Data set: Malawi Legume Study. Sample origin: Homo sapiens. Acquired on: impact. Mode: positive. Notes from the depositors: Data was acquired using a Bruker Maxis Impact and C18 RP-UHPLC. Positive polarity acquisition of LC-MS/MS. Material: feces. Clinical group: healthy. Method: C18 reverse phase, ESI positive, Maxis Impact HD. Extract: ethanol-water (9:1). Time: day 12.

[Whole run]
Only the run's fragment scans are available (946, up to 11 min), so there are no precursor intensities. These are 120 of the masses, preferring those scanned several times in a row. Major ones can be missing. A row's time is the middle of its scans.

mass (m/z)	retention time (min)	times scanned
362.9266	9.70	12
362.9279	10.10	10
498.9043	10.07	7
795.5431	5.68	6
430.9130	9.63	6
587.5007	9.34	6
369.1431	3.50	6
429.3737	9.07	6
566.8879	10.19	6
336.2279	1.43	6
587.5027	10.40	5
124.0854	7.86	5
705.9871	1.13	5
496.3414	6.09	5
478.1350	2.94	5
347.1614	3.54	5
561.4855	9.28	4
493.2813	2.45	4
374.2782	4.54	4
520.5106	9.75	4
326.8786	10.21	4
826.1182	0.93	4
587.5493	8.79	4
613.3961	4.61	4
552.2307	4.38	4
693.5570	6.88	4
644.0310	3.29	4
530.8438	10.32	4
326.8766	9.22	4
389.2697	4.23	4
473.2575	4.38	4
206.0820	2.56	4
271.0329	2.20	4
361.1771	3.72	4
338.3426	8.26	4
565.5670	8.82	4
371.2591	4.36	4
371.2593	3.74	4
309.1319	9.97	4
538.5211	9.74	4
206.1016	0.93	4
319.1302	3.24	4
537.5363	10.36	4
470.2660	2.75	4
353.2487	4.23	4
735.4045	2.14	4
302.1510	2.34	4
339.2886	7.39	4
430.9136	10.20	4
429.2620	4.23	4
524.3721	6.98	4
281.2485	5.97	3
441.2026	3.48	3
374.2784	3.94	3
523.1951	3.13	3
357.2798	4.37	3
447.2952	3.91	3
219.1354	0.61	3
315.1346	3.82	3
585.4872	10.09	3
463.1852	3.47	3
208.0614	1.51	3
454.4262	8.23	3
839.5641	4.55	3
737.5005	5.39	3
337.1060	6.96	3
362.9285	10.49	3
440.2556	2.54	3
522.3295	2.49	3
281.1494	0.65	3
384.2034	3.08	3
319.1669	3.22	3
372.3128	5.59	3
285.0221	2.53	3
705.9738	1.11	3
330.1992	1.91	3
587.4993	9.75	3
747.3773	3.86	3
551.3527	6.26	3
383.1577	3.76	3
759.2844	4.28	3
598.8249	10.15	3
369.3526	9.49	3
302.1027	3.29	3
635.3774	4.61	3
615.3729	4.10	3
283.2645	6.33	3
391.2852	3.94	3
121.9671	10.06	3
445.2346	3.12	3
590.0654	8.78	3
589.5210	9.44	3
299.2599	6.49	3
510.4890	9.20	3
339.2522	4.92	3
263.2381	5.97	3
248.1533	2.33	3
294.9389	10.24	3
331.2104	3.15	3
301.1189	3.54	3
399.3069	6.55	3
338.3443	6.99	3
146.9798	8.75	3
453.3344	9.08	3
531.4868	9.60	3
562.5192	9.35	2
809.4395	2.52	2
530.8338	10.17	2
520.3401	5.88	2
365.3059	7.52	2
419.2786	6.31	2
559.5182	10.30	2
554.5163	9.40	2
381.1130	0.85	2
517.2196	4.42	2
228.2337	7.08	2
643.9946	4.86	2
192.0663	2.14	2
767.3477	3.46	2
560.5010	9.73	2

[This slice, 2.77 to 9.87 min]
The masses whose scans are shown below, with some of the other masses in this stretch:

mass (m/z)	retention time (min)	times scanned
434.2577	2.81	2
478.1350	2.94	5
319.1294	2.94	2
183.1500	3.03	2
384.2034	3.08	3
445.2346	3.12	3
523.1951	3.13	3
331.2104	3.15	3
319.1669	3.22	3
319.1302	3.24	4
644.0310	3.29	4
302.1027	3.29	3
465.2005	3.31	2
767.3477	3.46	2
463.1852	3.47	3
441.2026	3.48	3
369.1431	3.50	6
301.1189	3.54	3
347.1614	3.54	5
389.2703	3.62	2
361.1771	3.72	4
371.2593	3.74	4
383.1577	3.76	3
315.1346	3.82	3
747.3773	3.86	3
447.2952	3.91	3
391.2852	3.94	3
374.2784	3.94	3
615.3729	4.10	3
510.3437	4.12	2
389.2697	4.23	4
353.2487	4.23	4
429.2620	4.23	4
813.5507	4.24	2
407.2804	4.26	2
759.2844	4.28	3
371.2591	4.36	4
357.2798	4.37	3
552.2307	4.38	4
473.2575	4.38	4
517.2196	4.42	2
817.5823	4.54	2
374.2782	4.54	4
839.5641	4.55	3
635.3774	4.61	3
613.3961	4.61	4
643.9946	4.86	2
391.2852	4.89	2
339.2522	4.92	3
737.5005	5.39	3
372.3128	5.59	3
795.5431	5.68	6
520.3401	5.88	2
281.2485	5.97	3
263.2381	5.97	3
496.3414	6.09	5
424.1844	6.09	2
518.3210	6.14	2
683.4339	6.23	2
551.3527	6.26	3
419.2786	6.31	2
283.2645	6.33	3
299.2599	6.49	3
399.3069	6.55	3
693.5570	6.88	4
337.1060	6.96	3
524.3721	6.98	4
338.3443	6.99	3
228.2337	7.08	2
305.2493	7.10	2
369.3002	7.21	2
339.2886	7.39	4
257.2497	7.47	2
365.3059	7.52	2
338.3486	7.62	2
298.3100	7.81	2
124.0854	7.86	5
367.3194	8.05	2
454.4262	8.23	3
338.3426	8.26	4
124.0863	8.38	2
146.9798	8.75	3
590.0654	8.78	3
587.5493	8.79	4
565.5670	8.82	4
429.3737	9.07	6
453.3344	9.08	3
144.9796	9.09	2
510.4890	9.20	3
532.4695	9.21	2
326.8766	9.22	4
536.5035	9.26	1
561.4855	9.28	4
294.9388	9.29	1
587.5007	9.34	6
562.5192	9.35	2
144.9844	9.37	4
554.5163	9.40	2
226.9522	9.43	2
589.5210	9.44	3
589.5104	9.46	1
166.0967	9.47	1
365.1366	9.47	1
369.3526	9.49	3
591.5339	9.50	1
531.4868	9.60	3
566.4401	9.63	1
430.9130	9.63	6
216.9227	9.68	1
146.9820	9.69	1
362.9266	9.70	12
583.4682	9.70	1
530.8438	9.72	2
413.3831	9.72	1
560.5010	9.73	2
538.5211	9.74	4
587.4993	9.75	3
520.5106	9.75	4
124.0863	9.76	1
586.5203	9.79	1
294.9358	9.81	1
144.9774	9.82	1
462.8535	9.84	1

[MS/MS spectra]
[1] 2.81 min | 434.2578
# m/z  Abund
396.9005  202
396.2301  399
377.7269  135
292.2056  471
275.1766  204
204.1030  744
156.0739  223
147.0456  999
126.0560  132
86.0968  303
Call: Ion formula probably C21H40NO6S+. The call may need more than this one scan. Some main peaks are unassigned, so the spectrum may be mixed.

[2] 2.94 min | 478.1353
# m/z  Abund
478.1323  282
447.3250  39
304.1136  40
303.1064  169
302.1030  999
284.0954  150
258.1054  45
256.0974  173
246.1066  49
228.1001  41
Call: Ion formula probably C22H24NO11+. Confidence 0.57.
Peak assignments: m/z 478.1323 precursor | m/z 302.1030 C16H16NO5+ | m/z 256.0974 C15H14NO3+

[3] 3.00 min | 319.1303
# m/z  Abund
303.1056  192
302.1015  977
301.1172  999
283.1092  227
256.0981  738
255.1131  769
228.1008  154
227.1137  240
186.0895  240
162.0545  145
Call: Ion C16H19N2O5+, likely [M+H]+ of C16H18N2O5; structure open. A better scan would help confirm this. Confidence 0.75.
Peak assignments: m/z 302.1015 C16H16NO5+ | m/z 301.1172 C16H17N2O4+ | m/z 283.1092 C16H15N2O3+ | m/z 256.0981 C15H14NO3+ | m/z 255.1131 C15H15N2O2+ | m/z 228.1008 C14H14NO2+ | m/z 162.0545 C9H8NO2+
Ranked candidates for C16H18N2O5 [M+H]+: C=CC1=C(C)C(=O)NC1(O)C=C1NC(=O)C(CCC(=O)O)=C1C (13%) | C=CC1=C(C)C(=O)NC1=CC1(O)NC(=O)C(CCC(=O)O)=C1C (6%) | C=CC1=C(C)C(O)(C=C2NC(=O)C(CCC(=O)O)=C2C)NC1=O (4%) | other (77%)

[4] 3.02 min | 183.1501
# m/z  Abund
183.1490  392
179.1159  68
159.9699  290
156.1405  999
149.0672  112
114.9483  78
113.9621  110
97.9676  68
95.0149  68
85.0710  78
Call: Ion formula C10H19N2O+; adduct and structure open. A better scan would help confirm this. Some main peaks are unassigned, so the spectrum may be mixed.

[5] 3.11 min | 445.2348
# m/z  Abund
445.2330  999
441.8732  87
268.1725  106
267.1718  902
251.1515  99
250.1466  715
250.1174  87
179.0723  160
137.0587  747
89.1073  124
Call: Ion formula probably C24H33N2O6+. Confidence 0.59.
Peak assignments: m/z 445.2330 precursor | m/z 267.1718 C14H23N2O3+ | m/z 137.0587 C8H9O2+ | m/z 89.1073 C4H13N2+
Ranked candidates for C24H32N2O6 [M+H]+: JBIR-94, COc1cc(CCC(=O)NCCCCNC(=O)CCc2ccc(O)c(OC)c2)ccc1O (38%) | other (62%)

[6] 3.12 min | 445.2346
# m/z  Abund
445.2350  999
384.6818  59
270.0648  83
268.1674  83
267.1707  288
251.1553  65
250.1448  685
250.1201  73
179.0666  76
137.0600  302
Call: Ion C24H33N2O6+, likely [M+H]+ of C24H32N2O6; structure open. Confidence 0.75.
Peak assignments: m/z 445.2350 precursor | m/z 267.1707 C14H23N2O3+ | m/z 251.1553 C17H19N2+ | m/z 250.1448 C14H20NO3+ | m/z 179.0666 C5H11N2O5+ | m/z 137.0600 C8H9O2+
Ranked candidates for C24H32N2O6 [M+H]+: JBIR-94, COc1cc(CCC(=O)NCCCCNC(=O)CCc2ccc(O)c(OC)c2)ccc1O (38%) | other (62%)

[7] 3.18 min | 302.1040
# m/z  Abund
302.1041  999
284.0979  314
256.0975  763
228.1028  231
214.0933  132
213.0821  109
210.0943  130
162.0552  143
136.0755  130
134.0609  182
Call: Ion C16H16NO5+, likely [M+H]+ of C16H15NO5; structure open.

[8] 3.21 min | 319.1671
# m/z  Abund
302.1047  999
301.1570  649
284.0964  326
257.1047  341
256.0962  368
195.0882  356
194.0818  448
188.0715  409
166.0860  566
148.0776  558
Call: Mass differences fit H2O to 301.1570.

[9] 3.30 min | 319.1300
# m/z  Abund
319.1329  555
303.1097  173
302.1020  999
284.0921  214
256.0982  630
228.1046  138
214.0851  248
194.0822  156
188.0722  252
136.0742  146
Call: Elutes with scan 7, and the two masses fit one molecule, C16H15NO5, as [M+H]+ there and [M+NH4]+ here. Without that clue: Mass differences fit NH3 to 302.1020, H2O + NH3 to 284.0921. Tentative formulas, best first: C16H19N2O5+, score 0.88. The first would be C16H18N2O5 as [M+H]+. Assuming C16H19N2O5+: assigned ions: 302.1020 C16H16NO5+, 284.0921 C16H14NO4+, 256.0982 C15H14NO3+, 214.0851 C13H12NO2+, 194.0822 C10H12NO3+, 188.0722 C11H10NO2+.

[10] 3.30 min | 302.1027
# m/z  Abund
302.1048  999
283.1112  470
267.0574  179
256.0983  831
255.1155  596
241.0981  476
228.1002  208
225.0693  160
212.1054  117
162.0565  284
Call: Ion C16H16NO5+, likely [M+H]+ of C16H15NO5; structure open.

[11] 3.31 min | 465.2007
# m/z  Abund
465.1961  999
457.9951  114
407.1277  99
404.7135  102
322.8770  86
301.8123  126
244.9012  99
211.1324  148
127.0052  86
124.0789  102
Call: Ion formula C24H30N2NaO6+; adduct and structure open. This ion alone may not settle the call.

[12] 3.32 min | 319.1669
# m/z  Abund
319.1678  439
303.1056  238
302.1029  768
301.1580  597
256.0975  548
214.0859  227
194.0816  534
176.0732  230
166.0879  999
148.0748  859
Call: Ion formula probably C17H23N2O4+. A better scan would help confirm this.

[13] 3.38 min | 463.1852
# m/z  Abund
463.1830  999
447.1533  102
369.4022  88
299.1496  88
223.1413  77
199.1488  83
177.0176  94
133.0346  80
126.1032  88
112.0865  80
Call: Tentatively Diferuloyl putrescine, COc1cc(C=CC(=O)NCCCCNC(=O)C=Cc2ccc(O)c(OC)c2)ccc1O or a related isomer (C24H28N2O6, [M+Na]+). A better scan would help confirm this. Confidence 0.65.
Peak assignments: m/z 463.1830 precursor | m/z 447.1533 C23H24N2NaO6+ | m/z 299.1496 C15H23O6+ | m/z 223.1413 C10H20N2NaO2+ | m/z 199.1488 C15H19+ | m/z 177.0176 C9H5O4+
Ranked candidates for C24H28N2O6 [M+Na]+: Diferuloyl putrescine, COc1cc(C=CC(=O)NCCCCNC(=O)C=Cc2ccc(O)c(OC)c2)ccc1O (44%) | COc1ccc(C=CC(=O)NCCCCNC(=O)C=Cc2ccc(OC)c(O)c2)cc1O (4%) | other (52%)

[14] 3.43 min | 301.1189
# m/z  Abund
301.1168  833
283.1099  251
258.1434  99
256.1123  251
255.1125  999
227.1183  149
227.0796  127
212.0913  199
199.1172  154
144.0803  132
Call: Ion C16H17N2O4+, likely [M+H]+ of C16H16N2O4; structure open. Confidence 0.83.
Peak assignments: m/z 301.1168 precursor | m/z 283.1099 C16H15N2O3+ | m/z 255.1125 C15H15N2O2+ | m/z 227.1183 C14H15N2O+ | m/z 212.0913 C10H14NO4+ | m/z 144.0803 C10H10N+

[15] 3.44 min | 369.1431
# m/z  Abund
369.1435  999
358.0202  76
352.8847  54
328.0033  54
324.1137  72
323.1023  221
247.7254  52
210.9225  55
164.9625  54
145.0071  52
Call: Ion formula C18H22N2NaO5+; adduct and structure open. This ion alone may not settle the call.

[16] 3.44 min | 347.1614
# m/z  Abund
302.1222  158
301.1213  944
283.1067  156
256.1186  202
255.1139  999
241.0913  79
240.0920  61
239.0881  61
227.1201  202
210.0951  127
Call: Ion formula probably C18H23N2O5+. A better scan would help confirm this.

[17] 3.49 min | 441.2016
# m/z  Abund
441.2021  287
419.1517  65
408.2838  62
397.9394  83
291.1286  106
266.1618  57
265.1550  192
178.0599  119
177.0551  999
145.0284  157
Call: Elutes with scan 13, and together they fit one molecule, C24H28N2O6, as [M+Na]+ there and [M+H]+ here. [M+H]+ of C24H28N2O6; probably Diferuloyl putrescine, COc1cc(C=CC(=O)NCCCCNC(=O)C=Cc2ccc(O)c(OC)c2)ccc1O or a near isomer. Confidence 0.75. Class: Cinnamic acids and derivatives.
Peak assignments: m/z 441.2021 precursor | m/z 265.1550 C14H21N2O3+ | m/z 177.0551 C10H9O3+ | m/z 145.0284 C9H5O2+
Ranked candidates for C24H28N2O6 [M+H]+: Diferuloyl putrescine, COc1cc(C=CC(=O)NCCCCNC(=O)C=Cc2ccc(O)c(OC)c2)ccc1O (43%) | COc1ccc(C=CC(=O)NCCCCNC(=O)C=Cc2ccc(OC)c(O)c2)cc1O (12%) | other (45%)

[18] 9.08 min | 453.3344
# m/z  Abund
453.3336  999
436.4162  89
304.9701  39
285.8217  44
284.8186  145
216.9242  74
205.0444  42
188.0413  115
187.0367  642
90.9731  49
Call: Ion formula probably C30H45O3+. A better scan would help confirm this.

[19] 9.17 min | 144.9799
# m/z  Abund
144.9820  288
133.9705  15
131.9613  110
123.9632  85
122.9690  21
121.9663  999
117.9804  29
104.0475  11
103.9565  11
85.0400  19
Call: Likely inorganic or metal-containing ion. Confidence 0.80.

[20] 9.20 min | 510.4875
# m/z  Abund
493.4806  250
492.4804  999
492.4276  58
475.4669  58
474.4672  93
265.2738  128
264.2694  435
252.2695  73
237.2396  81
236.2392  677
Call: Ion C32H64NO3+, likely [M+H]+ of C32H63NO3; structure open. Confidence 0.76. Class: Sphingolipids. A better scan would help confirm this.
Peak assignments: m/z 492.4804 C32H62NO2+ | m/z 474.4672 C32H60NO+ | m/z 264.2694 C18H34N+ | m/z 252.2695 C17H34N+ | m/z 236.2392 C16H30N+

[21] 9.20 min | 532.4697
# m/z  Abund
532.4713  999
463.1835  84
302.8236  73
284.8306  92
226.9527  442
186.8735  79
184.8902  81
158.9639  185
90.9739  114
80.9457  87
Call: Comes out with scan 20, and the two masses fit one molecule, C32H63NO3, as [M+H]+ there and [M+Na]+ here. That would make the ion C32H63NNaO3+.

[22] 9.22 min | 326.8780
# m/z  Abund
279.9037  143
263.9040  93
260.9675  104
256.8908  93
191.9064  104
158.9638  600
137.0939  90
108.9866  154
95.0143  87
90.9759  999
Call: Likely salt cluster ion: C2H4O4Cl2F3Na3K+. A better scan would help confirm this. Confidence 0.93.

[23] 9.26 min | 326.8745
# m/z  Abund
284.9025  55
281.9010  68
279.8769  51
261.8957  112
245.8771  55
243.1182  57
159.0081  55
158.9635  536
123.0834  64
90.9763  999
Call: Likely inorganic or metal-containing ion. Confidence 0.80.

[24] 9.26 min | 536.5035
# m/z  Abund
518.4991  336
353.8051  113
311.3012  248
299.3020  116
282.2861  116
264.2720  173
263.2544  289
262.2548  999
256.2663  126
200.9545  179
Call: Ion C34H66NO3+, likely [M+H]+ of C34H65NO3; structure open. Some main peaks are unassigned, so the spectrum may be mixed.

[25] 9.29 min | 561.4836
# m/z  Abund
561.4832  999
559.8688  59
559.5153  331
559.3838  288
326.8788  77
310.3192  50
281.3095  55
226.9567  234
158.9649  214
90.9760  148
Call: Ion formula C34H66NaO4+; adduct and structure open. This ion alone may not settle the call.

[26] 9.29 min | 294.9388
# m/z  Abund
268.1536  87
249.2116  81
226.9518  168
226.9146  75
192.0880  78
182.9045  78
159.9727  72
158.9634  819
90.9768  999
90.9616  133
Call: Likely salt cluster ion. Confidence 0.97.

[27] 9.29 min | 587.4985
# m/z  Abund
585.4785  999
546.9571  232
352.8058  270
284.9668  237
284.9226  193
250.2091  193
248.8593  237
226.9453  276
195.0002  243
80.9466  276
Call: Ion formula probably C36H68NaO4+. A better scan would help confirm this.

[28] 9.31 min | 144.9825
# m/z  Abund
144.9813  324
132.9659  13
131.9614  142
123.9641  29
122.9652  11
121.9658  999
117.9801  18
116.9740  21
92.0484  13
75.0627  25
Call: Likely inorganic or metal-containing ion. Confidence 0.80.

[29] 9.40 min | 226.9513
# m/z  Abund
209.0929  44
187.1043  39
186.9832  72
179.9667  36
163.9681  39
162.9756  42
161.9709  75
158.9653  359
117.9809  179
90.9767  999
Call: Likely salt cluster ion. Confidence 0.80.

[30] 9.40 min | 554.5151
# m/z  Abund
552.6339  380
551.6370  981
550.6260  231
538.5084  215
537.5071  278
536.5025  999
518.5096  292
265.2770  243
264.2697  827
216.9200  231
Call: Probably Cer 34:1;O3, C34H67NO4, as [M+H]+.

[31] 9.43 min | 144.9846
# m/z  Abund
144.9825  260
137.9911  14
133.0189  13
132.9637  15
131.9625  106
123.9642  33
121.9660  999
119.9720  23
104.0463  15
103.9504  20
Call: Likely inorganic or metal-containing ion. Confidence 0.80.

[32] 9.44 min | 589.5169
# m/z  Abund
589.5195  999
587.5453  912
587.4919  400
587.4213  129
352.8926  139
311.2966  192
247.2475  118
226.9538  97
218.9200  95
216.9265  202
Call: Ion formula probably C36H70NaO4+. A better scan would help confirm this.

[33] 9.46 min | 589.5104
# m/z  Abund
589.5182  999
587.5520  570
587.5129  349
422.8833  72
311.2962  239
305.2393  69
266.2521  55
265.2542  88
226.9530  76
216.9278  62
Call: Not annotated.

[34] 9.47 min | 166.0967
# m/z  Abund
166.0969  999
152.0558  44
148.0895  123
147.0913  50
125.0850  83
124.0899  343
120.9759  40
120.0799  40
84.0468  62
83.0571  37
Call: Ion formula probably C8H12N3O+. A better scan would help confirm this.

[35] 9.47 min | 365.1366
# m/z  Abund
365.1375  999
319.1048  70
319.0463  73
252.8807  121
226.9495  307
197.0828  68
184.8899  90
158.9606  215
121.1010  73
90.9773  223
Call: Ion formula probably C20H22NaO5+. A better scan would help confirm this.

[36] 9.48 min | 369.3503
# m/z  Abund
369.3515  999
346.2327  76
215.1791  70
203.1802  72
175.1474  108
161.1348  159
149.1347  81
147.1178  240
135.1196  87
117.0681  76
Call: Ion formula C27H45+; adduct and structure open. A better scan would help confirm this.

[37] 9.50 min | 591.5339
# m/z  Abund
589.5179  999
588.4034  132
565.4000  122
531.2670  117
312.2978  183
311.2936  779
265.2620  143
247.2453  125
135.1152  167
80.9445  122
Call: Ion formula probably C38H71O4+.

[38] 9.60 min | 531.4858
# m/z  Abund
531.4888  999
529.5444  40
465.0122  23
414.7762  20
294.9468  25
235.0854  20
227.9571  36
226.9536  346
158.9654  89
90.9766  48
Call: Ion formula C32H64N2NaO2+; adduct and structure open. This ion alone may not settle the call.

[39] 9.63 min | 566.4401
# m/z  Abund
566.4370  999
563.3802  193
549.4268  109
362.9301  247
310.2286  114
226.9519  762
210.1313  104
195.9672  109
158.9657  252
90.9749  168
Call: Ion formula probably C33H60NO6+. A better scan would help confirm this. Some main peaks are unassigned, so the spectrum may be mixed.

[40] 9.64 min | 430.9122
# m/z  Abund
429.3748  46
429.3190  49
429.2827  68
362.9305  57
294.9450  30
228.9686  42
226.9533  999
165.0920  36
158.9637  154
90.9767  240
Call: Likely salt cluster ion. Confidence 0.80.

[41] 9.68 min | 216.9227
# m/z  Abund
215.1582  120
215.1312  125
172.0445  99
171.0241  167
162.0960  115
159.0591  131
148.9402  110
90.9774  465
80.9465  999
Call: Likely salt cluster ion: C2H2O4ClNa4+. Confidence 0.97.

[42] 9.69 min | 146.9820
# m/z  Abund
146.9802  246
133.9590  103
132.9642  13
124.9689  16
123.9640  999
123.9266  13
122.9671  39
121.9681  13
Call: Likely inorganic or metal-containing ion. Confidence 0.80.

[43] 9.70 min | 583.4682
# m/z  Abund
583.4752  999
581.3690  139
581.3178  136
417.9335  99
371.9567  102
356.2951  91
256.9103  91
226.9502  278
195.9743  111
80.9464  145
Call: Ion formula probably C36H64NaO4+. This ion alone may not settle the call.

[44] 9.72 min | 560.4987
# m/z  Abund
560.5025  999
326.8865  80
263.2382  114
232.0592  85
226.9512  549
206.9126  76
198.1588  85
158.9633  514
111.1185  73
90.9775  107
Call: Ion formula C34H67NNaO3+; adduct and structure open. This ion alone may not settle the call.

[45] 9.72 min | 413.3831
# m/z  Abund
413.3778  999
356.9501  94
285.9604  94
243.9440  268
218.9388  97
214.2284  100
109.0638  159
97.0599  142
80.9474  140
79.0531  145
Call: Not annotated.

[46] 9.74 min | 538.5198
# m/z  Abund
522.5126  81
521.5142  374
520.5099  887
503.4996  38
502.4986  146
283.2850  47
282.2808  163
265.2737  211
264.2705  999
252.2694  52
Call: Cer 18:1;O2/16:0, C34H67NO3, [M+H]+; ceramide by its class-specific fragments.
Peak assignments: m/z 520.5099 C34H66NO2+ | m/z 502.4986 C34H64NO+ | m/z 282.2808 C18H36NO+ | m/z 264.2705 C18H34N+ | m/z 252.2694 C17H34N+

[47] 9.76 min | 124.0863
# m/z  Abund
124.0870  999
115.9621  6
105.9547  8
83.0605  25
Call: Ion formula probably C6H10N3+. Confidence 0.86.
Peak assignments: m/z 124.0870 precursor | m/z 83.0605 C4H7N2+

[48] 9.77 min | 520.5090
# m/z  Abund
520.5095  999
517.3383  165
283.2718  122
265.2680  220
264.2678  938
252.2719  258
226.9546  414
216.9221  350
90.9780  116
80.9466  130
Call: Comes out with scan 46, and the two masses fit one molecule, C34H67NO3, as [M+H]+ there and [M+H-H2O]+ here. The ion is then C34H66NO2+.

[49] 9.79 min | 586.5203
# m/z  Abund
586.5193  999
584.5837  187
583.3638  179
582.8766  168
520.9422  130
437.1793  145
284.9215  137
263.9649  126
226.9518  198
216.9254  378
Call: Ion formula C36H69NNaO3+; adduct and structure open. This ion alone may not settle the call. Some main peaks are unassigned, so the spectrum may be mixed.

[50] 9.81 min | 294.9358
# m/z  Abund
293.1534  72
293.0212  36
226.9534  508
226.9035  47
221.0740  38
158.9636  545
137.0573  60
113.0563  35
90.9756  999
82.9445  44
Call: Likely salt cluster ion. Confidence 0.80.

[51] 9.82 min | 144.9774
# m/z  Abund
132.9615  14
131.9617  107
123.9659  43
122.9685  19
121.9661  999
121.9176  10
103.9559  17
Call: Likely inorganic or metal-containing ion. Confidence 0.80.

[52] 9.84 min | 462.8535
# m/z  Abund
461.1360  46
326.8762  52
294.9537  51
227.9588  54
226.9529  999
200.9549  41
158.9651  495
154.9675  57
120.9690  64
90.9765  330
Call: Likely inorganic or metal-containing ion. Confidence 0.80.

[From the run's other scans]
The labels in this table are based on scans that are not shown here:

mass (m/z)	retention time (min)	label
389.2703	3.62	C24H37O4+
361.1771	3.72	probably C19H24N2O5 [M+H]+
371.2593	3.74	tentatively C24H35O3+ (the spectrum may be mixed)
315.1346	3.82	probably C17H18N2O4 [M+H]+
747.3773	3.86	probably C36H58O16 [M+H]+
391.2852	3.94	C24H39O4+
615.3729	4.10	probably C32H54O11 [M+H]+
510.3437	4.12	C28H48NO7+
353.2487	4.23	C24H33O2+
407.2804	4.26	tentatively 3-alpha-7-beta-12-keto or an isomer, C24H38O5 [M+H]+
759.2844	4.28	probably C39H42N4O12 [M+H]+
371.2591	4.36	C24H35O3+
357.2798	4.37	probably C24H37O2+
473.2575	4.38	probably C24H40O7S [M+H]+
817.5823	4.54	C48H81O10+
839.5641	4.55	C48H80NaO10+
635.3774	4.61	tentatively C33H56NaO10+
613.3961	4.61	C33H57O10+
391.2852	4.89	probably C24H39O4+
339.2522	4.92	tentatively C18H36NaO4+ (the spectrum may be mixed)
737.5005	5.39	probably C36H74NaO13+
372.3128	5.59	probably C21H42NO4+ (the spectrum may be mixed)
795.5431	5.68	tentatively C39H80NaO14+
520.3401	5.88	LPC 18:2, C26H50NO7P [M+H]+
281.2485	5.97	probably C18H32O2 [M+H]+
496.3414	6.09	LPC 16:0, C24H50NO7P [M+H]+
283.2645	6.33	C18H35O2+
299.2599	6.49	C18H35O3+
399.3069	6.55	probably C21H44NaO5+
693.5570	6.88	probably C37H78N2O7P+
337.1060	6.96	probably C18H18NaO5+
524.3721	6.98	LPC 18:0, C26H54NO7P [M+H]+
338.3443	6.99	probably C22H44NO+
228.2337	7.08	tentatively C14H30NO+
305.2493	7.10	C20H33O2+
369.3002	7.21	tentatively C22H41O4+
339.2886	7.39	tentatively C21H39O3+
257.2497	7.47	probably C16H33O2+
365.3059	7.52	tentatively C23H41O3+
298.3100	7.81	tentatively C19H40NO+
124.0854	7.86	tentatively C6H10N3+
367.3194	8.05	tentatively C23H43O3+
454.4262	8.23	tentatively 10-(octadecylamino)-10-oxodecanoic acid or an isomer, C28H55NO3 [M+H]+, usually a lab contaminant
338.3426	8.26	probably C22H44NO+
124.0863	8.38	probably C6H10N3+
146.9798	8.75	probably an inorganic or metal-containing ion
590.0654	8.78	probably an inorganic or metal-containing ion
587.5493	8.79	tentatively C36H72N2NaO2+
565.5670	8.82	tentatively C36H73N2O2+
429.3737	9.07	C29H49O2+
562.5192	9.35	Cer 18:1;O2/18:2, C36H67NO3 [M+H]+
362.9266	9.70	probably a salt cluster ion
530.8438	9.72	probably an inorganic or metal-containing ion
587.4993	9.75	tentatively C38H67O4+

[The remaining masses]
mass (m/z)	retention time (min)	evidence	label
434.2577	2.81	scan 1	tentatively C21H40NO6S+ (the spectrum may be mixed)
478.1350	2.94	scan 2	tentatively C22H24NO11+
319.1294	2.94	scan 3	probably C16H18N2O5 [M+H]+
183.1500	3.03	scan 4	probably C10H19N2O+ (the spectrum may be mixed)
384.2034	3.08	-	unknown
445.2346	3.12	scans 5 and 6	probably C24H32N2O6 [M+H]+
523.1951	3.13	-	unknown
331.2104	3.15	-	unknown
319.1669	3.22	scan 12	tentatively C17H23N2O4+
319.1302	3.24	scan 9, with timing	probably [M+NH4]+ of the molecule that gives 302.1027 (C16H15NO5)
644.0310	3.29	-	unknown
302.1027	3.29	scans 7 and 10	probably C16H15NO5 [M+H]+
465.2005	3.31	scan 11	probably C24H30N2NaO6+
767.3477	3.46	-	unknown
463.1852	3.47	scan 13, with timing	probably [M+Na]+ of the molecule that gives 441.2026 (likely Diferuloyl putrescine or an isomer)
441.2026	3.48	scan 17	likely Diferuloyl putrescine or an isomer, C24H28N2O6 [M+H]+
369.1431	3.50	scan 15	probably C18H22N2NaO5+
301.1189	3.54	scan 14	probably C16H16N2O4 [M+H]+
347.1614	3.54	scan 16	tentatively C18H23N2O5+
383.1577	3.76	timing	probably [M+Na]+ of the molecule that gives 361.1771 (C19H24N2O5)
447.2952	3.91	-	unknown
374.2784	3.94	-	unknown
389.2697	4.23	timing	probably [M+H-H2O]+ of the molecule that gives 407.2804 (tentatively 3-alpha-7-beta-12-keto or an isomer)
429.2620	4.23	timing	probably [M+Na]+ of the molecule that gives 407.2804 (tentatively 3-alpha-7-beta-12-keto or an isomer)
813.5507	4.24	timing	probably [2M+H]+ of the molecule that gives 407.2804 (tentatively 3-alpha-7-beta-12-keto or an isomer)
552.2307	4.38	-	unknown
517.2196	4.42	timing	probably [M+2Na-H]+ of the molecule that gives 473.2575 (C24H40O7S)
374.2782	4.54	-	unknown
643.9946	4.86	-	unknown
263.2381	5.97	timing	probably [M+H-H2O]+ of the molecule that gives 281.2485 (C18H32O2)
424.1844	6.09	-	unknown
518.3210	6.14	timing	probably [M+Na]+ of the molecule that gives 496.3414 (LPC 16:0)
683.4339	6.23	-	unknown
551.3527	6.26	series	probably an ethoxylated polymer, in a series 44.026 Da apart in neutral mass
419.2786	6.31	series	probably an ethoxylated polymer, in a series 44.026 Da apart in neutral mass
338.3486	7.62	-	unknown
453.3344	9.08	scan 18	tentatively C30H45O3+
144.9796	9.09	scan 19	probably an inorganic or metal-containing ion
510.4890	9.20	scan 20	probably C32H63NO3 [M+H]+
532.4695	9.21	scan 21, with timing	probably [M+Na]+ of the molecule that gives 510.4890 (C32H63NO3)
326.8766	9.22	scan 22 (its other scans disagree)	probably a salt cluster ion
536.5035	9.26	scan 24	probably C34H65NO3 [M+H]+ (the spectrum may be mixed)
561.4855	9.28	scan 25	probably C34H66NaO4+
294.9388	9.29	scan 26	probably a salt cluster ion
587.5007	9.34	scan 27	tentatively C36H68NaO4+
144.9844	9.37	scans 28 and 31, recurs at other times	probably an inorganic or metal-containing ion (perhaps background, or a peak's tail)
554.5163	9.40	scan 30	likely Cer 34:1;O3, C34H67NO4 [M+H]+
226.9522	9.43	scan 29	probably a salt cluster ion
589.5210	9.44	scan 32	tentatively C36H70NaO4+
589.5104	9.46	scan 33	unknown
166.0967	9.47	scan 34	tentatively C8H12N3O+
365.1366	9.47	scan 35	tentatively C20H22NaO5+
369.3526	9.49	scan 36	probably C27H45+
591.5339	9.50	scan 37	tentatively C38H71O4+
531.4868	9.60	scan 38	probably C32H64N2NaO2+
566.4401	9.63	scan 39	tentatively C33H60NO6+ (the spectrum may be mixed)
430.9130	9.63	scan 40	probably a salt cluster ion
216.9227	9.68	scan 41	probably a salt cluster ion
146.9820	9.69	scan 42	probably an inorganic or metal-containing ion
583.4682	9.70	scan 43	tentatively C36H64NaO4+
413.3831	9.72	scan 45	unknown
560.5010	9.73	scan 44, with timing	probably [M+Na]+ of the molecule that gives 538.5211 (Cer 18:1;O2/16:0)
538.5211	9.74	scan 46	Cer 18:1;O2/16:0, C34H67NO3 [M+H]+
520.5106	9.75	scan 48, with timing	probably [M+H-H2O]+ of the molecule that gives 538.5211 (Cer 18:1;O2/16:0)
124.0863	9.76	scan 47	tentatively C6H10N3+
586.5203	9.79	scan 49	probably C36H69NNaO3+ (the spectrum may be mixed)
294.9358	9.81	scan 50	probably a salt cluster ion
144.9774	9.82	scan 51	probably an inorganic or metal-containing ion
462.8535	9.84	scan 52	probably an inorganic or metal-containing ion

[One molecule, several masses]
- At 3.29 min, 2 masses probably come from one molecule, C16H15NO5: 302.1027 [M+H]+ and 319.1302 [M+NH4]+.
- At 3.48 min, 2 masses probably come from one molecule, likely Diferuloyl putrescine or an isomer (C24H28N2O6): 441.2026 [M+H]+ and 463.1852 [M+Na]+.
- At 3.72 min, 2 masses probably come from one molecule, C19H24N2O5: 361.1771 [M+H]+ and 383.1577 [M+Na]+.
- At 4.26 min, 4 masses probably come from one molecule, tentatively 3-alpha-7-beta-12-keto or an isomer (C24H38O5): 407.2804 [M+H]+, 429.2620 [M+Na]+, 389.2697 [M+H-H2O]+ and 813.5507 [2M+H]+.
- At 4.38 min, 2 masses probably come from one molecule, C24H40O7S: 473.2575 [M+H]+ and 517.2196 [M+2Na-H]+.
- At 5.97 min, 2 masses probably come from one molecule, C18H32O2: 281.2485 [M+H]+ and 263.2381 [M+H-H2O]+.
- At 6.09 min, 2 masses probably come from one molecule, LPC 16:0 (C24H50NO7P): 496.3414 [M+H]+ and 518.3210 [M+Na]+.
- At 9.20 min, 2 masses probably come from one molecule, C32H63NO3: 510.4890 [M+H]+ and 532.4695 [M+Na]+.
- At 9.74 min, 3 masses probably come from one molecule, Cer 18:1;O2/16:0 (C34H67NO3): 538.5211 [M+H]+, 560.5010 [M+Na]+ and 520.5106 [M+H-H2O]+.